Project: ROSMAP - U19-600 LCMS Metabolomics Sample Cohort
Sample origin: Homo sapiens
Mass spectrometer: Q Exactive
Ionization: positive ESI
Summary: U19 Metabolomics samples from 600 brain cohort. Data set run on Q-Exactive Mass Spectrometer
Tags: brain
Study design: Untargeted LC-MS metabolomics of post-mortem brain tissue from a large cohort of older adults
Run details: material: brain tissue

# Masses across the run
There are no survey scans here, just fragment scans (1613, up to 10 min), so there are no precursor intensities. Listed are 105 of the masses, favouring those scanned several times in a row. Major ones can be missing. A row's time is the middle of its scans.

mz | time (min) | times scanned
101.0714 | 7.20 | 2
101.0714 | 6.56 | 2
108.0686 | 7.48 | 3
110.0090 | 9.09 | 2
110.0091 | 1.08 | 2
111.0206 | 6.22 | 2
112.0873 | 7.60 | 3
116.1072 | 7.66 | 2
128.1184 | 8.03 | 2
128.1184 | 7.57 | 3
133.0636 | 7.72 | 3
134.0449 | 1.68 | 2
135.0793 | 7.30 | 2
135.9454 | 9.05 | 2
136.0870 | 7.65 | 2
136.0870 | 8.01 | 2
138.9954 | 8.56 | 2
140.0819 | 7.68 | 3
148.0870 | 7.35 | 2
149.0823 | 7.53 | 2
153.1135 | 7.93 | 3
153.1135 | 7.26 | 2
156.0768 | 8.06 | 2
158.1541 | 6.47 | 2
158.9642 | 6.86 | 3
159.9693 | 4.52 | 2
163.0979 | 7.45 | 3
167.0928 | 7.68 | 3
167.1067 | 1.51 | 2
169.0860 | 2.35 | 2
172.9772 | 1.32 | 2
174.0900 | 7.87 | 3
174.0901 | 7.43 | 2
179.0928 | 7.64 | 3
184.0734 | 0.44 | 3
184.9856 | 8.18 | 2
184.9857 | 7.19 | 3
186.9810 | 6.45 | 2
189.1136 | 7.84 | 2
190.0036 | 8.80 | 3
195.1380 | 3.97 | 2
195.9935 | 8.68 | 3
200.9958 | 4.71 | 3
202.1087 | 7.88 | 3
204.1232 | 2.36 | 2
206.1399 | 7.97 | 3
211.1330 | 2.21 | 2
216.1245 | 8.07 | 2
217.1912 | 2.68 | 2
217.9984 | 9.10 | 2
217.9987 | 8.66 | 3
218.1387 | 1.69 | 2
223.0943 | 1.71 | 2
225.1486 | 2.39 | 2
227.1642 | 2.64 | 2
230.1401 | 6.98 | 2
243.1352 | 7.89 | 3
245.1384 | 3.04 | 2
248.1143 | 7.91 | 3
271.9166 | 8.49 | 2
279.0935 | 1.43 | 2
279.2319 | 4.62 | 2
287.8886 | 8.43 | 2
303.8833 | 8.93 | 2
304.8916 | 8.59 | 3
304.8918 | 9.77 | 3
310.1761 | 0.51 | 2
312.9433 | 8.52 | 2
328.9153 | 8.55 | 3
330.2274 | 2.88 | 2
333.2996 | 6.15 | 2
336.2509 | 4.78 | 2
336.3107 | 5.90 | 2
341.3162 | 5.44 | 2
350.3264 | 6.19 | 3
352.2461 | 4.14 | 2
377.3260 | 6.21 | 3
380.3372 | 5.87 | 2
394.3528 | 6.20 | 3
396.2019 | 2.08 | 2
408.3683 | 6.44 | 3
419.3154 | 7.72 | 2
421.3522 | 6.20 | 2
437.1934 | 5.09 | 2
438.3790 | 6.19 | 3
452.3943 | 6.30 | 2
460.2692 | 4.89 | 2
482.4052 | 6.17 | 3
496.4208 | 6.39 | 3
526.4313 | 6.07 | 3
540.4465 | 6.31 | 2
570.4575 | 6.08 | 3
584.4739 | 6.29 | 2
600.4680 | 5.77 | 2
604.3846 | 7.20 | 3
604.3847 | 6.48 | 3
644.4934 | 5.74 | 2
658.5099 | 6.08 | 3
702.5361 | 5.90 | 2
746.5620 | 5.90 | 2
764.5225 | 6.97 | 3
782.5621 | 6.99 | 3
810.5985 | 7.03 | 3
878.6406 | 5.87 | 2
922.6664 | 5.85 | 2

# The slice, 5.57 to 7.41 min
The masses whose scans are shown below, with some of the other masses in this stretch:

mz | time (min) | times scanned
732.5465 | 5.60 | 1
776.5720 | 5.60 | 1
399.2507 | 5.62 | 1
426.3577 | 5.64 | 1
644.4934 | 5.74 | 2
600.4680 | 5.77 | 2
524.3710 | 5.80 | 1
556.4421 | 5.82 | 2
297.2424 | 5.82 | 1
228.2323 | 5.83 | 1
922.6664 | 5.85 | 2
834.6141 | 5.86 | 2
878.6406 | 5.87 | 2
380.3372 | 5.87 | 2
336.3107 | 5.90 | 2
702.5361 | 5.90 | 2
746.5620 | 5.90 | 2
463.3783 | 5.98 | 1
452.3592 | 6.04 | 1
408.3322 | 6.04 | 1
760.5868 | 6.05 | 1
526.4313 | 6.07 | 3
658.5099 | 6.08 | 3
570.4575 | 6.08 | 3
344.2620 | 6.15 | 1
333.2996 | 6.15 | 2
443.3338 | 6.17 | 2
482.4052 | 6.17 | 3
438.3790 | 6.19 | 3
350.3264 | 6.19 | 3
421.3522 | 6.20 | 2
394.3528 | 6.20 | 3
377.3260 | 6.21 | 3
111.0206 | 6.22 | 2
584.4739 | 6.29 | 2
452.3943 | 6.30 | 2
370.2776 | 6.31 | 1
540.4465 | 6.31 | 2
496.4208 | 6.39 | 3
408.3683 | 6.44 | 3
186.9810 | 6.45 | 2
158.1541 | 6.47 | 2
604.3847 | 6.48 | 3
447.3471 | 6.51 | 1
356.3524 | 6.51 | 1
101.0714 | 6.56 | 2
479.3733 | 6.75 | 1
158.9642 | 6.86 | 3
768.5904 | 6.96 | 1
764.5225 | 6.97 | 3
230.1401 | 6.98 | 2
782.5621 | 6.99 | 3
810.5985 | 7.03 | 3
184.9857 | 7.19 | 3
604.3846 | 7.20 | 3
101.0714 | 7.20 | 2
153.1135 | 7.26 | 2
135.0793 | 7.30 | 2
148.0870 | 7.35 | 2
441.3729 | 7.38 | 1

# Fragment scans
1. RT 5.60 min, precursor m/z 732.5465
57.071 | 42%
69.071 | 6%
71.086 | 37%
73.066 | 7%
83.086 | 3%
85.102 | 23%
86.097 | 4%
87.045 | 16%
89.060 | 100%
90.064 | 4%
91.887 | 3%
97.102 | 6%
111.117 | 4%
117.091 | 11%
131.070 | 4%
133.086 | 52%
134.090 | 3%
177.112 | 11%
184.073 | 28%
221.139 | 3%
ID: Ion C36H78NO13+, likely [M+NH4]+ of C36H74O13; structure open. (p = 0.93). Likely class: Organooxygen compounds.
Fragment ions: m/z 177.112 C8H17O4+ | m/z 133.086 C6H13O3+ | m/z 117.091 C6H13O2+ | m/z 97.102 C7H13+ | m/z 89.060 C4H9O2+ | m/z 87.045 C4H7O2+ | m/z 85.102 C6H13+ | m/z 73.066 C4H9O+ | m/z 71.086 C5H11+ | m/z 69.071 C5H9+ | m/z 57.071 C4H9+
Chance of each structure for C36H74O13 [M+NH4]+: CCCCCCCCCCCCOCCOCCOCCOCCOCCOCCOCCOCCOCCOCCOCCOCCO 46% | something else 54%

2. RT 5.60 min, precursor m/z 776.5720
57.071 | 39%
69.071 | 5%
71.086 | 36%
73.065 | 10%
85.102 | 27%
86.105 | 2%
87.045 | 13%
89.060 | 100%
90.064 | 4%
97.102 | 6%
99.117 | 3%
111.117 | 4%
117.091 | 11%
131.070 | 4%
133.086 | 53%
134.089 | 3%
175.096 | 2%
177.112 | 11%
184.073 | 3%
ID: Ion C38H82NO14+, likely [M+NH4]+ of C38H78O14; structure open. (p = 0.93). Likely class: Organooxygen compounds.
Fragment ions: m/z 177.112 C8H17O4+ | m/z 133.086 C6H13O3+ | m/z 117.091 C6H13O2+ | m/z 111.117 C8H15+ | m/z 97.102 C7H13+ | m/z 89.060 C4H9O2+ | m/z 87.045 C4H7O2+ | m/z 85.102 C6H13+ | m/z 73.065 C4H9O+ | m/z 71.086 C5H11+ | m/z 69.071 C5H9+ | m/z 57.071 C4H9+
Chance of each structure for C38H78O14 [M+NH4]+: CCCCCCCCCCCCOCCOCCOCCOCCOCCOCCOCCOCCOCCOCCOCCOCCOCCO 47% | something else 53%

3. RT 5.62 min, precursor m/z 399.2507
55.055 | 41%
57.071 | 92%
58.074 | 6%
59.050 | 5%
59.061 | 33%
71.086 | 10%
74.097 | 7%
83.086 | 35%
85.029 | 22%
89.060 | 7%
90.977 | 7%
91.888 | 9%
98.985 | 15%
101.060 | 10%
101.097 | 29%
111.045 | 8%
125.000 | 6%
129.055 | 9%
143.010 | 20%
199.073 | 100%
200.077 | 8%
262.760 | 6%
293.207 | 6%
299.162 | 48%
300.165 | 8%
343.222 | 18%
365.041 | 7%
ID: Tri(butoxyethyl)phosphate, CCCCOCCOP(=O)(OCCOCCCC)OCCOCCCC; C18H39O7P, [M+H]+. No standard was run. (p = 0.93). Likely class: Organic phosphoric acids and derivatives.
Fragment ions: m/z 299.162 C12H28O6P+ | m/z 199.073 C6H16O5P+ | m/z 143.010 C2H8O5P+ | m/z 129.055 C6H9O3+ | m/z 125.000 C2H6O4P+ | m/z 111.045 C6H7O2+ | m/z 101.097 C6H13O+ | m/z 101.060 C5H9O2+ | m/z 98.985 H4O4P+ | m/z 89.060 C4H9O2+ | m/z 85.029 C4H5O2+ | m/z 83.086 C6H11+ | m/z 71.086 C5H11+ | m/z 59.050 C3H7O+ | m/z 57.071 C4H9+ | m/z 55.055 C4H7+
Chance of each structure for C18H39O7P [M+H]+: Tri(butoxyethyl)phosphate, CCCCOCCOP(=O)(OCCOCCCC)OCCOCCCC 93% | something else 7%

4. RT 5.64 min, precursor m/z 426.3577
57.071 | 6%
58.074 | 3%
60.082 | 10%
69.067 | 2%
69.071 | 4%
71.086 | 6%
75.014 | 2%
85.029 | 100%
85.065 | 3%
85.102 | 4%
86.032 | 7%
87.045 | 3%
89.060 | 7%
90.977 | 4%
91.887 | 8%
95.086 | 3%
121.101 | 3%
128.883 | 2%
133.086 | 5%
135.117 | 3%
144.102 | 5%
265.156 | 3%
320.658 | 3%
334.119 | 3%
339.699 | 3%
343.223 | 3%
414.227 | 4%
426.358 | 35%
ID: The ion is C25H48NO4+. (p = 1.00). Likely class: Fatty Acyls.
Fragment ions: m/z 426.358 C25H48NO4+ precursor | m/z 144.102 C7H14NO2+ | m/z 85.029 C4H5O2+ | m/z 71.086 C5H11+ | m/z 69.071 C5H9+ | m/z 60.082 C3H10N+ | m/z 57.071 C4H9+

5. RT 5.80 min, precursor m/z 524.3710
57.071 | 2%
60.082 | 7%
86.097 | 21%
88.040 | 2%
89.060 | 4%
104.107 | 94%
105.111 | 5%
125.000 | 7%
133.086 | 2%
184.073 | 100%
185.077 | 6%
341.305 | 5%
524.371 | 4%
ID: Level 3: LPC 18:0 | C26H54NO7P | [M+H]+.
Fragment ions: m/z 524.371 C26H55NO7P+ precursor | m/z 341.305 C21H41O3+ | m/z 184.073 C5H15NO4P+ | m/z 125.000 C2H6O4P+ | m/z 104.107 C5H14NO+ | m/z 86.097 C5H12N+ | m/z 60.082 C3H10N+

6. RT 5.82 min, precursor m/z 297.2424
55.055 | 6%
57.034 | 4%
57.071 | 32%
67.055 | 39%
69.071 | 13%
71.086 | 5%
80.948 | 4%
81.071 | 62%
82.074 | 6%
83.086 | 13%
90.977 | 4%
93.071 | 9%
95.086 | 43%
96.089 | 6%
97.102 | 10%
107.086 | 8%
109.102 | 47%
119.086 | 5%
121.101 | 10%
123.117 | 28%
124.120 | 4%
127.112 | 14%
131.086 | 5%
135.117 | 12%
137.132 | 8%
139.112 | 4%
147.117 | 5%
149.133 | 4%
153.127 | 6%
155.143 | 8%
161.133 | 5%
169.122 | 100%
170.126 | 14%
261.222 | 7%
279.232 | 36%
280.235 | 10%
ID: The ion is C18H33O3+. (p = 1.00).
Fragment ions: m/z 261.222 C18H29O+ | m/z 169.122 C10H17O2+ | m/z 161.133 C12H17+ | m/z 155.143 C10H19O+ | m/z 153.127 C10H17O+ | m/z 149.133 C11H17+ | m/z 147.117 C11H15+ | m/z 139.112 C9H15O+ | m/z 137.132 C10H17+ | m/z 135.117 C10H15+ | m/z 131.086 C10H11+ | m/z 127.112 C8H15O+ | m/z 123.117 C9H15+ | m/z 121.101 C9H13+ | m/z 119.086 C9H11+ | m/z 109.102 C8H13+ | m/z 107.086 C8H11+ | m/z 97.102 C7H13+ | m/z 95.086 C7H11+ | m/z 93.071 C7H9+ | m/z 83.086 C6H11+ | m/z 81.071 C6H9+ | m/z 71.086 C5H11+ | m/z 69.071 C5H9+ | m/z 67.055 C5H7+ | m/z 57.071 C4H9+ | m/z 57.034 C3H5O+ | m/z 55.055 C4H7+

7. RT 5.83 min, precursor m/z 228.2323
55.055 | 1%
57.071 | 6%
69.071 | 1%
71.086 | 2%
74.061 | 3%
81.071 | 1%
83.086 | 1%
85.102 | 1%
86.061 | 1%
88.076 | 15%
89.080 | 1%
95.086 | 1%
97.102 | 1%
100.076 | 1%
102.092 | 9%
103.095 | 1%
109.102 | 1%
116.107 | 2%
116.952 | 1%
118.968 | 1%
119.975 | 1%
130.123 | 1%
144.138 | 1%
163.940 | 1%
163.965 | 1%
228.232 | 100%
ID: [M+H]+ of C14H29NO: Tetradecanamide, CCCCCCCCCCCCCC(N)=O, or an isomer much like it. (p = 0.92). Likely class: Fatty Acyls.
Fragment ions: m/z 228.232 C14H30NO+ precursor | m/z 130.123 C7H16NO+ | m/z 116.107 C6H14NO+ | m/z 109.102 C8H13+ | m/z 102.092 C5H12NO+ | m/z 97.102 C7H13+ | m/z 95.086 C7H11+ | m/z 88.076 C4H10NO+ | m/z 85.102 C6H13+ | m/z 83.086 C6H11+ | m/z 81.071 C6H9+ | m/z 74.061 C3H8NO+ | m/z 71.086 C5H11+ | m/z 69.071 C5H9+ | m/z 57.071 C4H9+ | m/z 55.055 C4H7+

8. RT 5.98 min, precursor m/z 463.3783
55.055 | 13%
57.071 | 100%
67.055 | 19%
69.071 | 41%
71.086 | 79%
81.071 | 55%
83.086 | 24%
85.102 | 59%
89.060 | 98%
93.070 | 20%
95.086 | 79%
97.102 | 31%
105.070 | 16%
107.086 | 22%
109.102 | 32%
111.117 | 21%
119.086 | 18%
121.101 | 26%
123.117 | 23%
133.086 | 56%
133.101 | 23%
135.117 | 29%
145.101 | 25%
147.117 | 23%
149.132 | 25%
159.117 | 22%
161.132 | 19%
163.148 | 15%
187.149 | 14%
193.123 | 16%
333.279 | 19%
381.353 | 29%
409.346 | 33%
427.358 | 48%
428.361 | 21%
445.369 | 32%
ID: Ion C29H51O4+, likely [M+H]+ of C29H50O4; structure open. (p = 0.97).
Fragment ions: m/z 445.369 C29H49O3+ | m/z 427.358 C29H47O2+ | m/z 381.353 C28H45+ | m/z 333.279 C22H37O2+ | m/z 193.123 C12H17O2+ | m/z 187.149 C14H19+ | m/z 163.148 C12H19+ | m/z 161.132 C12H17+ | m/z 159.117 C12H15+ | m/z 149.132 C11H17+ | m/z 147.117 C11H15+ | m/z 145.101 C11H13+ | m/z 135.117 C10H15+ | m/z 133.101 C10H13+ | m/z 123.117 C9H15+ | m/z 121.101 C9H13+ | m/z 119.086 C9H11+ | m/z 111.117 C8H15+ | m/z 109.102 C8H13+ | m/z 107.086 C8H11+ | m/z 105.070 C8H9+ | m/z 97.102 C7H13+ | m/z 95.086 C7H11+ | m/z 93.070 C7H9+ | m/z 85.102 C6H13+ | m/z 83.086 C6H11+ | m/z 81.071 C6H9+ | m/z 71.086 C5H11+ | m/z 69.071 C5H9+ | m/z 67.055 C5H7+ | m/z 57.071 C4H9+ | m/z 55.055 C4H7+
Chance of each structure for C29H50O4 [M+H]+: CCC(CCC(C)C1CCC2C3COC(=O)C4CC(O)C(O)CC4(C)C3CCC12C)C(C)C 11% | something else 89%

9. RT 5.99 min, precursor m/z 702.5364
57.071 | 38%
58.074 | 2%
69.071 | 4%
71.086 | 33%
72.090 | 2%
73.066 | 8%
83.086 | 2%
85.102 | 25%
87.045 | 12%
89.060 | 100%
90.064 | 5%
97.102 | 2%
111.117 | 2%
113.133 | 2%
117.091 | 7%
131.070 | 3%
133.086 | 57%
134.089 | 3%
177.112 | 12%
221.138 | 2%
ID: Ion C35H76NO12+, likely [M+NH4]+ of C35H72O12; structure open. (p = 0.96). Likely class: Organooxygen compounds.
Fragment ions: m/z 177.112 C8H17O4+ | m/z 133.086 C6H13O3+ | m/z 117.091 C6H13O2+ | m/z 89.060 C4H9O2+ | m/z 87.045 C4H7O2+ | m/z 85.102 C6H13+ | m/z 73.066 C4H9O+ | m/z 71.086 C5H11+ | m/z 57.071 C4H9+

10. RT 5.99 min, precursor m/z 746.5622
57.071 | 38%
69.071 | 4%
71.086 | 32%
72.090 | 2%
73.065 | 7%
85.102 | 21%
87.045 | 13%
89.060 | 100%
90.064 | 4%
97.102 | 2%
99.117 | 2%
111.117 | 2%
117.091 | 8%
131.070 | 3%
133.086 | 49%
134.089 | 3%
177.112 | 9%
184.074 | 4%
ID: Ion C37H80NO13+, likely [M+NH4]+ of C37H76O13; structure open. (p = 0.98). Likely class: Organooxygen compounds.
Fragment ions: m/z 177.112 C8H17O4+ | m/z 133.086 C6H13O3+ | m/z 117.091 C6H13O2+ | m/z 89.060 C4H9O2+ | m/z 87.045 C4H7O2+ | m/z 85.102 C6H13+ | m/z 73.065 C4H9O+ | m/z 71.086 C5H11+ | m/z 57.071 C4H9+

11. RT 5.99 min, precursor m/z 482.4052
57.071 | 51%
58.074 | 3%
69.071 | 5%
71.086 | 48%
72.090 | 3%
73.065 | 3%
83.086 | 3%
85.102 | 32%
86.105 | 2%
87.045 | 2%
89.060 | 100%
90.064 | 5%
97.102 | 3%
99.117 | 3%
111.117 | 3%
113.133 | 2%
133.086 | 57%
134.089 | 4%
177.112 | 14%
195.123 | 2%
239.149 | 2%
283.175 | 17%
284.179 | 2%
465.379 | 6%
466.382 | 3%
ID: Ion C25H56NO7+, likely [M+NH4]+ of C25H52O7; structure open. (p = 1.00). Likely class: Organooxygen compounds.
Fragment ions: m/z 283.175 C12H27O7+ | m/z 85.102 C6H13+ | m/z 71.086 C5H11+ | m/z 69.071 C5H9+ | m/z 57.071 C4H9+

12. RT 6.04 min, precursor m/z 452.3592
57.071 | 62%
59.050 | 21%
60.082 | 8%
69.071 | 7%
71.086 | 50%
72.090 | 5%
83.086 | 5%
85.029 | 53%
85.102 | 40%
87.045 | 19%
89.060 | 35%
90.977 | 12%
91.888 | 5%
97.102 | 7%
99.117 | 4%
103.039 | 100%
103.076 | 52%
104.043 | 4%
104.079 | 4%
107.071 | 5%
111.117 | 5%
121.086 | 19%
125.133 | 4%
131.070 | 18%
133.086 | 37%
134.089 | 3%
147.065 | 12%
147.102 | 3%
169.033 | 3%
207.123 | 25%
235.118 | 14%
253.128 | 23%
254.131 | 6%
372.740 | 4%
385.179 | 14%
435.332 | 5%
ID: Ion C23H50NO7+, likely [M+NH4]+ of C23H46O7; structure open. (p = 0.97). Likely class: Carboxylic acids and derivatives.
Fragment ions: m/z 435.332 C23H47O7+ | m/z 235.118 C10H19O6+ | m/z 207.123 C9H19O5+ | m/z 147.065 C6H11O4+ | m/z 133.086 C6H13O3+ | m/z 131.070 C6H11O3+ | m/z 125.133 C9H17+ | m/z 121.086 C5H13O3+ | m/z 111.117 C8H15+ | m/z 107.071 C4H11O3+ | m/z 103.076 C5H11O2+ | m/z 103.039 C4H7O3+ | m/z 99.117 C7H15+ | m/z 97.102 C7H13+ | m/z 89.060 C4H9O2+ | m/z 87.045 C4H7O2+ | m/z 85.102 C6H13+ | m/z 85.029 C4H5O2+ | m/z 83.086 C6H11+ | m/z 71.086 C5H11+ | m/z 69.071 C5H9+ | m/z 59.050 C3H7O+ | m/z 57.071 C4H9+

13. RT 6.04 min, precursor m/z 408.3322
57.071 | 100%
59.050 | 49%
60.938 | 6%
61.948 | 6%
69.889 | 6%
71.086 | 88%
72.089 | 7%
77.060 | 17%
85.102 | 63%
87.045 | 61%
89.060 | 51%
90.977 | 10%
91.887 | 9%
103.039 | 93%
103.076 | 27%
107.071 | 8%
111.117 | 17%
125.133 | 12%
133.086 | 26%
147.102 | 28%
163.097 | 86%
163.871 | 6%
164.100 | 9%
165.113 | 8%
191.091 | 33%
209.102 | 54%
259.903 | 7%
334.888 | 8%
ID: Ion C21H46NO6+, likely [M+NH4]+ of C21H42O6; structure open. (p = 0.99). Likely class: Carboxylic acids and derivatives.
Fragment ions: m/z 209.102 C8H17O6+ | m/z 191.091 C8H15O5+ | m/z 165.113 C7H17O4+ | m/z 163.097 C7H15O4+ | m/z 147.102 C7H15O3+ | m/z 125.133 C9H17+ | m/z 111.117 C8H15+ | m/z 107.071 C4H11O3+ | m/z 103.076 C5H11O2+ | m/z 103.039 C4H7O3+ | m/z 87.045 C4H7O2+ | m/z 85.102 C6H13+ | m/z 77.060 C3H9O2+ | m/z 71.086 C5H11+ | m/z 59.050 C3H7O+ | m/z 57.071 C4H9+

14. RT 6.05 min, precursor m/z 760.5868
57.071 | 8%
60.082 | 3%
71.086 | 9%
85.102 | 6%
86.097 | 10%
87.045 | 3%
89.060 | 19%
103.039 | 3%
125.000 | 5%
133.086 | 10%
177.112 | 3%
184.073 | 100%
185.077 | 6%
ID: Fragments are those of a phosphatidylcholine. Mass fits PC 34:1, C42H82NO8P, as [M+H]+.
Fragment ions: m/z 184.073 C5H15NO4P+ | m/z 125.000 C2H6O4P+ | m/z 86.097 C5H12N+ | m/z 85.102 C6H13+ | m/z 71.086 C5H11+ | m/z 57.071 C4H9+

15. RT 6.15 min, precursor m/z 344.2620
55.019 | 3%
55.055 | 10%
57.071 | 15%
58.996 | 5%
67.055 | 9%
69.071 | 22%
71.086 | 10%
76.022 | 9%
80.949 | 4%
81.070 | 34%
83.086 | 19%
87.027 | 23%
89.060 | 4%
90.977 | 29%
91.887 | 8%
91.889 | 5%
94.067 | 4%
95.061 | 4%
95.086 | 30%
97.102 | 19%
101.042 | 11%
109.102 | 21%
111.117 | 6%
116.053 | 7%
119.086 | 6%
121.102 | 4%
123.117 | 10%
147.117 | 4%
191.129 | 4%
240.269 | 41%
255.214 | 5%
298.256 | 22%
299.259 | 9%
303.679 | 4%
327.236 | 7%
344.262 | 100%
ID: Ion C19H38NO2S+, likely [M+H]+ of C19H37NO2S; structure open. (p = 0.93). Likely class: Carboxylic acids and derivatives.
Fragment ions: m/z 344.262 C19H38NO2S+ precursor | m/z 327.236 C19H35O2S+ | m/z 240.269 C16H34N+ | m/z 147.117 C11H15+ | m/z 123.117 C9H15+ | m/z 121.102 C9H13+ | m/z 119.086 C9H11+ | m/z 116.053 C5H10NS+ | m/z 111.117 C8H15+ | m/z 109.102 C8H13+ | m/z 101.042 C5H9S+ | m/z 97.102 C7H13+ | m/z 95.086 C7H11+ | m/z 87.027 C4H7S+ | m/z 83.086 C6H11+ | m/z 81.070 C6H9+ | m/z 76.022 C2H6NS+ | m/z 71.086 C5H11+ | m/z 69.071 C5H9+ | m/z 67.055 C5H7+ | m/z 58.996 C2H3S+ | m/z 57.071 C4H9+ | m/z 55.055 C4H7+ | m/z 55.019 C3H3O+
Chance of each structure for C19H37NO2S [M+H]+: CCCCCCCCCCCCCCCC1NC(C(=O)O)CS1 (in silico) 21% | something else 79%

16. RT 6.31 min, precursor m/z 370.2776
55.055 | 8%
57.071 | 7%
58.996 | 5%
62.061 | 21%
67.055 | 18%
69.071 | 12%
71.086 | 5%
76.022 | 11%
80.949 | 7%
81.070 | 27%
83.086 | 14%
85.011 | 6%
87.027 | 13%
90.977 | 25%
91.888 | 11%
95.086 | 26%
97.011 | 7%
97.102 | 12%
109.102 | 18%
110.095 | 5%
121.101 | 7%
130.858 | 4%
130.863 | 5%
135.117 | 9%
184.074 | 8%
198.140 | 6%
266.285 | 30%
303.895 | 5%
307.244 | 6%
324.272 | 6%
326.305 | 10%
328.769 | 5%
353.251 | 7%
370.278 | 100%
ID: Neutral losses: CH2O2 to 324.272. Fragments with one fitting formula: 135.117 C10H15+, 121.101 C9H13+, 109.102 C8H13+, 97.102 C7H13+, 95.086 C7H11+, 83.086 C6H11+, 81.070 C6H9+. Candidate ion formulas, none certain: C21H40NO2S+ 0.46.

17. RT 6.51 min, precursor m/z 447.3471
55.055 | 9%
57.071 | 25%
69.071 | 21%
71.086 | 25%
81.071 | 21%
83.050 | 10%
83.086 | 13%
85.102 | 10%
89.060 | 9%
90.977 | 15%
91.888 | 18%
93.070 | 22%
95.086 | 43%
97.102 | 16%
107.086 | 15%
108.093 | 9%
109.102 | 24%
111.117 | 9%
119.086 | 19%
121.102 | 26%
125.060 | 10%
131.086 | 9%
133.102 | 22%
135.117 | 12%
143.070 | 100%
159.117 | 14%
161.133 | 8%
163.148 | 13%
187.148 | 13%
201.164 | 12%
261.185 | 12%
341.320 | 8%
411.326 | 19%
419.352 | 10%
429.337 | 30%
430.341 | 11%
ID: The ion is C28H47O4+. (p = 0.97).
Fragment ions: m/z 429.337 C28H45O3+ | m/z 261.185 C17H25O2+ | m/z 201.164 C15H21+ | m/z 187.148 C14H19+ | m/z 163.148 C12H19+ | m/z 161.133 C12H17+ | m/z 159.117 C12H15+ | m/z 143.070 C7H11O3+ | m/z 135.117 C10H15+ | m/z 133.102 C10H13+ | m/z 131.086 C10H11+ | m/z 125.060 C7H9O2+ | m/z 121.102 C9H13+ | m/z 119.086 C9H11+ | m/z 111.117 C8H15+ | m/z 109.102 C8H13+ | m/z 107.086 C8H11+ | m/z 97.102 C7H13+ | m/z 95.086 C7H11+ | m/z 93.070 C7H9+ | m/z 85.102 C6H13+ | m/z 83.086 C6H11+ | m/z 83.050 C5H7O+ | m/z 81.071 C6H9+ | m/z 71.086 C5H11+ | m/z 69.071 C5H9+ | m/z 57.071 C4H9+ | m/z 55.055 C4H7+

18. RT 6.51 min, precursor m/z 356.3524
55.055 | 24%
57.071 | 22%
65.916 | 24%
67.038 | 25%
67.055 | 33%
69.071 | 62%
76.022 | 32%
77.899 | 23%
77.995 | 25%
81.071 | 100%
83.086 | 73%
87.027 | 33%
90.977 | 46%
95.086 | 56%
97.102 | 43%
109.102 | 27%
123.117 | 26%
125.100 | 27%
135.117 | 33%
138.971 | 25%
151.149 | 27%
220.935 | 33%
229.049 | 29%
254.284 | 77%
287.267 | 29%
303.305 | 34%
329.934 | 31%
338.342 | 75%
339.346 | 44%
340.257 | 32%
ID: The ion is C22H46NO2+. (p = 1.00).
Fragment ions: m/z 338.342 C22H44NO+ | m/z 303.305 C22H39+ | m/z 254.284 C17H36N+ | m/z 151.149 C11H19+ | m/z 135.117 C10H15+ | m/z 123.117 C9H15+ | m/z 109.102 C8H13+ | m/z 97.102 C7H13+ | m/z 95.086 C7H11+ | m/z 83.086 C6H11+ | m/z 81.071 C6H9+ | m/z 69.071 C5H9+ | m/z 67.055 C5H7+ | m/z 57.071 C4H9+ | m/z 55.055 C4H7+

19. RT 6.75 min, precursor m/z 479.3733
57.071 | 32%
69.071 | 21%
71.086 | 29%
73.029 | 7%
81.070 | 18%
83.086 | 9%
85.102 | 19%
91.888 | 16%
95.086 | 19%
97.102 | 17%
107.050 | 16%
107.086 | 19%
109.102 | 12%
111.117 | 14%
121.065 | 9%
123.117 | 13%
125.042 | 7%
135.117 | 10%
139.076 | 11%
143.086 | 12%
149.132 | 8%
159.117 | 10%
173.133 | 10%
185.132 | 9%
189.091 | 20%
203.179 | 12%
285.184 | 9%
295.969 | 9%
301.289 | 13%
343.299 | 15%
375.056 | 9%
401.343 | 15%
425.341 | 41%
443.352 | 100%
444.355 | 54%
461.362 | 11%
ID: Ion C29H51O5+, likely [M+H]+ of C29H50O5; structure open. (p = 0.94).
Fragment ions: m/z 443.352 C29H47O3+ | m/z 401.343 C27H45O2+ | m/z 301.289 C22H37+ | m/z 203.179 C15H23+ | m/z 189.091 C12H13O2+ | m/z 185.132 C14H17+ | m/z 173.133 C13H17+ | m/z 159.117 C12H15+ | m/z 149.132 C11H17+ | m/z 143.086 C11H11+ | m/z 139.076 C8H11O2+ | m/z 135.117 C10H15+ | m/z 123.117 C9H15+ | m/z 121.065 C8H9O+ | m/z 111.117 C8H15+ | m/z 109.102 C8H13+ | m/z 107.086 C8H11+ | m/z 107.050 C7H7O+ | m/z 97.102 C7H13+ | m/z 95.086 C7H11+ | m/z 85.102 C6H13+ | m/z 83.086 C6H11+ | m/z 81.070 C6H9+ | m/z 73.029 C3H5O2+ | m/z 71.086 C5H11+ | m/z 69.071 C5H9+ | m/z 57.071 C4H9+

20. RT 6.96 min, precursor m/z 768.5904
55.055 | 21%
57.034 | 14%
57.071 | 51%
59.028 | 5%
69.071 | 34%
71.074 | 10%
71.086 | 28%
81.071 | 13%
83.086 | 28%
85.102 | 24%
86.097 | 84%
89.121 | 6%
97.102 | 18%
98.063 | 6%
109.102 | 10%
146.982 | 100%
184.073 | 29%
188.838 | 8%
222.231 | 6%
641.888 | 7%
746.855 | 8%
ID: Tentative composition C42H84NNaO7P+. (p = 0.85). Likely class: Glycerophospholipids.
Fragment ions: m/z 146.982 C2H5NaO4P+ | m/z 109.102 C8H13+ | m/z 97.102 C7H13+ | m/z 86.097 C5H12N+ | m/z 85.102 C6H13+ | m/z 83.086 C6H11+ | m/z 81.071 C6H9+ | m/z 71.086 C5H11+ | m/z 69.071 C5H9+ | m/z 57.071 C4H9+ | m/z 57.034 C3H5O+ | m/z 55.055 C4H7+

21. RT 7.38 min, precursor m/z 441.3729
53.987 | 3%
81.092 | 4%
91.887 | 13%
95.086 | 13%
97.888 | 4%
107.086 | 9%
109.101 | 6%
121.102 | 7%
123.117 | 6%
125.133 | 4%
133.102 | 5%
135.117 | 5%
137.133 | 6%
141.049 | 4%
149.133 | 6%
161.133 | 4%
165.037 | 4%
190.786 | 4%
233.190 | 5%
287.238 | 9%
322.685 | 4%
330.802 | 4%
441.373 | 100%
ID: The ion is C30H49O2+. (p = 0.91).
Fragment ions: m/z 441.373 C30H49O2+ precursor | m/z 287.238 C20H31O+ | m/z 233.190 C16H25O+ | m/z 161.133 C12H17+ | m/z 149.133 C11H17+ | m/z 137.133 C10H17+ | m/z 135.117 C10H15+ | m/z 133.102 C10H13+ | m/z 125.133 C9H17+ | m/z 123.117 C9H15+ | m/z 121.102 C9H13+ | m/z 109.101 C8H13+ | m/z 107.086 C8H11+ | m/z 95.086 C7H11+
Chance of each structure for C30H48O2 [M+H]+: 11-oxo-alpha-amyrin, CC1CCC2(C)CCC3(C)C(=CC(=O)C4C5(C)CCC(O)C(C)(C)C5CCC43C)C2C1C 13% | Betulinaldehyde, C=C(C)C1CCC2(C=O)CCC3(C)C(CCC4C5(C)CCC(O)C(C)(C)C5CCC43C)C12 3% | something else 84%

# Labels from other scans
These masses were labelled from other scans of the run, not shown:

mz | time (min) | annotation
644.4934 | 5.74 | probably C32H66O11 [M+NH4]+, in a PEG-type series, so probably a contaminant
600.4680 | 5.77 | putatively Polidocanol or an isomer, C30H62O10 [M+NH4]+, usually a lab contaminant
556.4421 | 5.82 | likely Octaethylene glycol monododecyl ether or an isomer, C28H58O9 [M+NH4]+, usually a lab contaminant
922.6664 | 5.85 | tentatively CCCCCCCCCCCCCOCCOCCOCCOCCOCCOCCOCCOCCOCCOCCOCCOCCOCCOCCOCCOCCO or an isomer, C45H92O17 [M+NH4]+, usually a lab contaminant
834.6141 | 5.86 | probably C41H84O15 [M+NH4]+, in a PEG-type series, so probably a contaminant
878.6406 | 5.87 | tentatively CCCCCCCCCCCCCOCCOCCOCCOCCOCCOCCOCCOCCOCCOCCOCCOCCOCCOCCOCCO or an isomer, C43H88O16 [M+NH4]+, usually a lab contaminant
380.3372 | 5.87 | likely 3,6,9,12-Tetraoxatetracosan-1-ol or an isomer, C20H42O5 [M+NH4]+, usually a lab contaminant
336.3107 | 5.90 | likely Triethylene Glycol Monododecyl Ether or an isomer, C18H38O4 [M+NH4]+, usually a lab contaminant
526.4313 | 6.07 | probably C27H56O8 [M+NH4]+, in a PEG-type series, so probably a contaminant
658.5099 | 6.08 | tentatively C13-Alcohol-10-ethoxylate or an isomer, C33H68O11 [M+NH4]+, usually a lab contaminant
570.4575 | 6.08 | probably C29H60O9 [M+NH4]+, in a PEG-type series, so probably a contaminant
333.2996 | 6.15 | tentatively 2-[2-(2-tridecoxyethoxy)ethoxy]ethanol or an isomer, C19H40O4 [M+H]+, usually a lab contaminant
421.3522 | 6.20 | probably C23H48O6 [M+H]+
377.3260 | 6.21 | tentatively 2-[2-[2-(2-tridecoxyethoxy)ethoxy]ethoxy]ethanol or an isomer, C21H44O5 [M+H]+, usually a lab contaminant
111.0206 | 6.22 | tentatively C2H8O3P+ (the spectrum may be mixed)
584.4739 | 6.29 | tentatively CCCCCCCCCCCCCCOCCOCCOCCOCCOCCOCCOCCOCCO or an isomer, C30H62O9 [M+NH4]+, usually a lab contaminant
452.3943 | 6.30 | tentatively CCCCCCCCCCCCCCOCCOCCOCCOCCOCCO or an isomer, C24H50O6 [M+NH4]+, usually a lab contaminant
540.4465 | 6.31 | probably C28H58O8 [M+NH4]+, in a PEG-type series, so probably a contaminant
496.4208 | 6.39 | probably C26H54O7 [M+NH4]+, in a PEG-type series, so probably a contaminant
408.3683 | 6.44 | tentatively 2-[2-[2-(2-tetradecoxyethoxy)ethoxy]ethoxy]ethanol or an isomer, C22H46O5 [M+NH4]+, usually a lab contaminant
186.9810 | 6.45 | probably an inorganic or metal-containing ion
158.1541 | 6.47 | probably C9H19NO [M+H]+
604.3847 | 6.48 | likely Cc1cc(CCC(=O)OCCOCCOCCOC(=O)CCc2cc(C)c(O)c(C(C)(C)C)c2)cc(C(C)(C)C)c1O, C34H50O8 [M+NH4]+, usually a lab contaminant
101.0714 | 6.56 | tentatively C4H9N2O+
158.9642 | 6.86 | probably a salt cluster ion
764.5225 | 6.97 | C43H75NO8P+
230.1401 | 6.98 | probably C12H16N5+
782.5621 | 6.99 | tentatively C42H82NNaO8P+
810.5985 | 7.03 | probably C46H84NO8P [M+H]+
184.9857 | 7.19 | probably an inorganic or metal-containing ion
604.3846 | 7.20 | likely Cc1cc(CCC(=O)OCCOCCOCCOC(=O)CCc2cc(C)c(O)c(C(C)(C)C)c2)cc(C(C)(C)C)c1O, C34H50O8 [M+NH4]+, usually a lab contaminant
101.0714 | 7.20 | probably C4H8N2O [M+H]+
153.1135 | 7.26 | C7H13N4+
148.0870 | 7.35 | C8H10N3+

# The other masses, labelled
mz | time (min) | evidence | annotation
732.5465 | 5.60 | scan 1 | probably C36H74O13 [M+NH4]+, in a PEG-type series, so probably a contaminant
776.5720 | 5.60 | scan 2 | probably C38H78O14 [M+NH4]+, in a PEG-type series, so probably a contaminant
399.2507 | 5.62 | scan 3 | Tri(butoxyethyl)phosphate, C18H39O7P [M+H]+, usually a lab contaminant
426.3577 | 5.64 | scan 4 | C25H48NO4+
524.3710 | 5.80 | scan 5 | LPC 18:0, C26H54NO7P [M+H]+
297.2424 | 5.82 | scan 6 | C18H33O3+
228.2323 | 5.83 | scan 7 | Tetradecanamide or an isomer, C14H29NO [M+H]+, usually a lab contaminant
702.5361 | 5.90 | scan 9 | probably C35H72O12 [M+NH4]+, in a PEG-type series, so probably a contaminant
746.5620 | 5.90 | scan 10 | probably C37H76O13 [M+NH4]+, in a PEG-type series, so probably a contaminant
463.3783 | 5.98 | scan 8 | probably C29H50O4 [M+H]+
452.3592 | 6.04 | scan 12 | probably C23H46O7 [M+NH4]+
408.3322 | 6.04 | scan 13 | probably C21H42O6 [M+NH4]+
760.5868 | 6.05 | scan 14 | PC 34:1, C42H82NO8P [M+H]+
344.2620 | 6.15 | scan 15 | probably C19H37NO2S [M+H]+
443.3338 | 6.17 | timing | probably [M+Na]+ of the molecule that gives 421.3522 (C23H48O6)
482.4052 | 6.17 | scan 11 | probably C25H52O7 [M+NH4]+, in a PEG-type series, so probably a contaminant
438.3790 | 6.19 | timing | probably [M+NH4]+ of the molecule that gives 421.3522 (C23H48O6)
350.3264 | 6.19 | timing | probably [M+NH4]+ of the molecule that gives 333.2996 (tentatively 2-[2-(2-tridecoxyethoxy)ethoxy]ethanol or an isomer), usually a lab contaminant
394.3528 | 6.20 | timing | probably [M+NH4]+ of the molecule that gives 377.3260 (C21H44O5), usually a lab contaminant
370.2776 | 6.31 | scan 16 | unlabelled
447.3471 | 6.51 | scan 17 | C28H47O4+
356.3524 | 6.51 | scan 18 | C22H46NO2+
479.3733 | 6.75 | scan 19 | probably C29H50O5 [M+H]+
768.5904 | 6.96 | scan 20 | tentatively C42H84NNaO7P+
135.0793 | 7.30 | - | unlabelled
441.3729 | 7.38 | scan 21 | C30H49O2+

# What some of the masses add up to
- At 6.15 min, 2 masses probably come from one molecule, tentatively 2-[2-(2-tridecoxyethoxy)ethoxy]ethanol or an isomer (C19H40O4), usually a lab contaminant: 333.2996 [M+H]+ and 350.3264 [M+NH4]+.
- At 6.20 min, 3 masses probably come from one molecule, C23H48O6: 421.3522 [M+H]+, 443.3338 [M+Na]+ and 438.3790 [M+NH4]+.
- At 6.21 min, 2 masses probably come from one molecule, tentatively 2-[2-[2-(2-tridecoxyethoxy)ethoxy]ethoxy]ethanol or an isomer (C21H44O5), usually a lab contaminant: 377.3260 [M+H]+ and 394.3528 [M+NH4]+.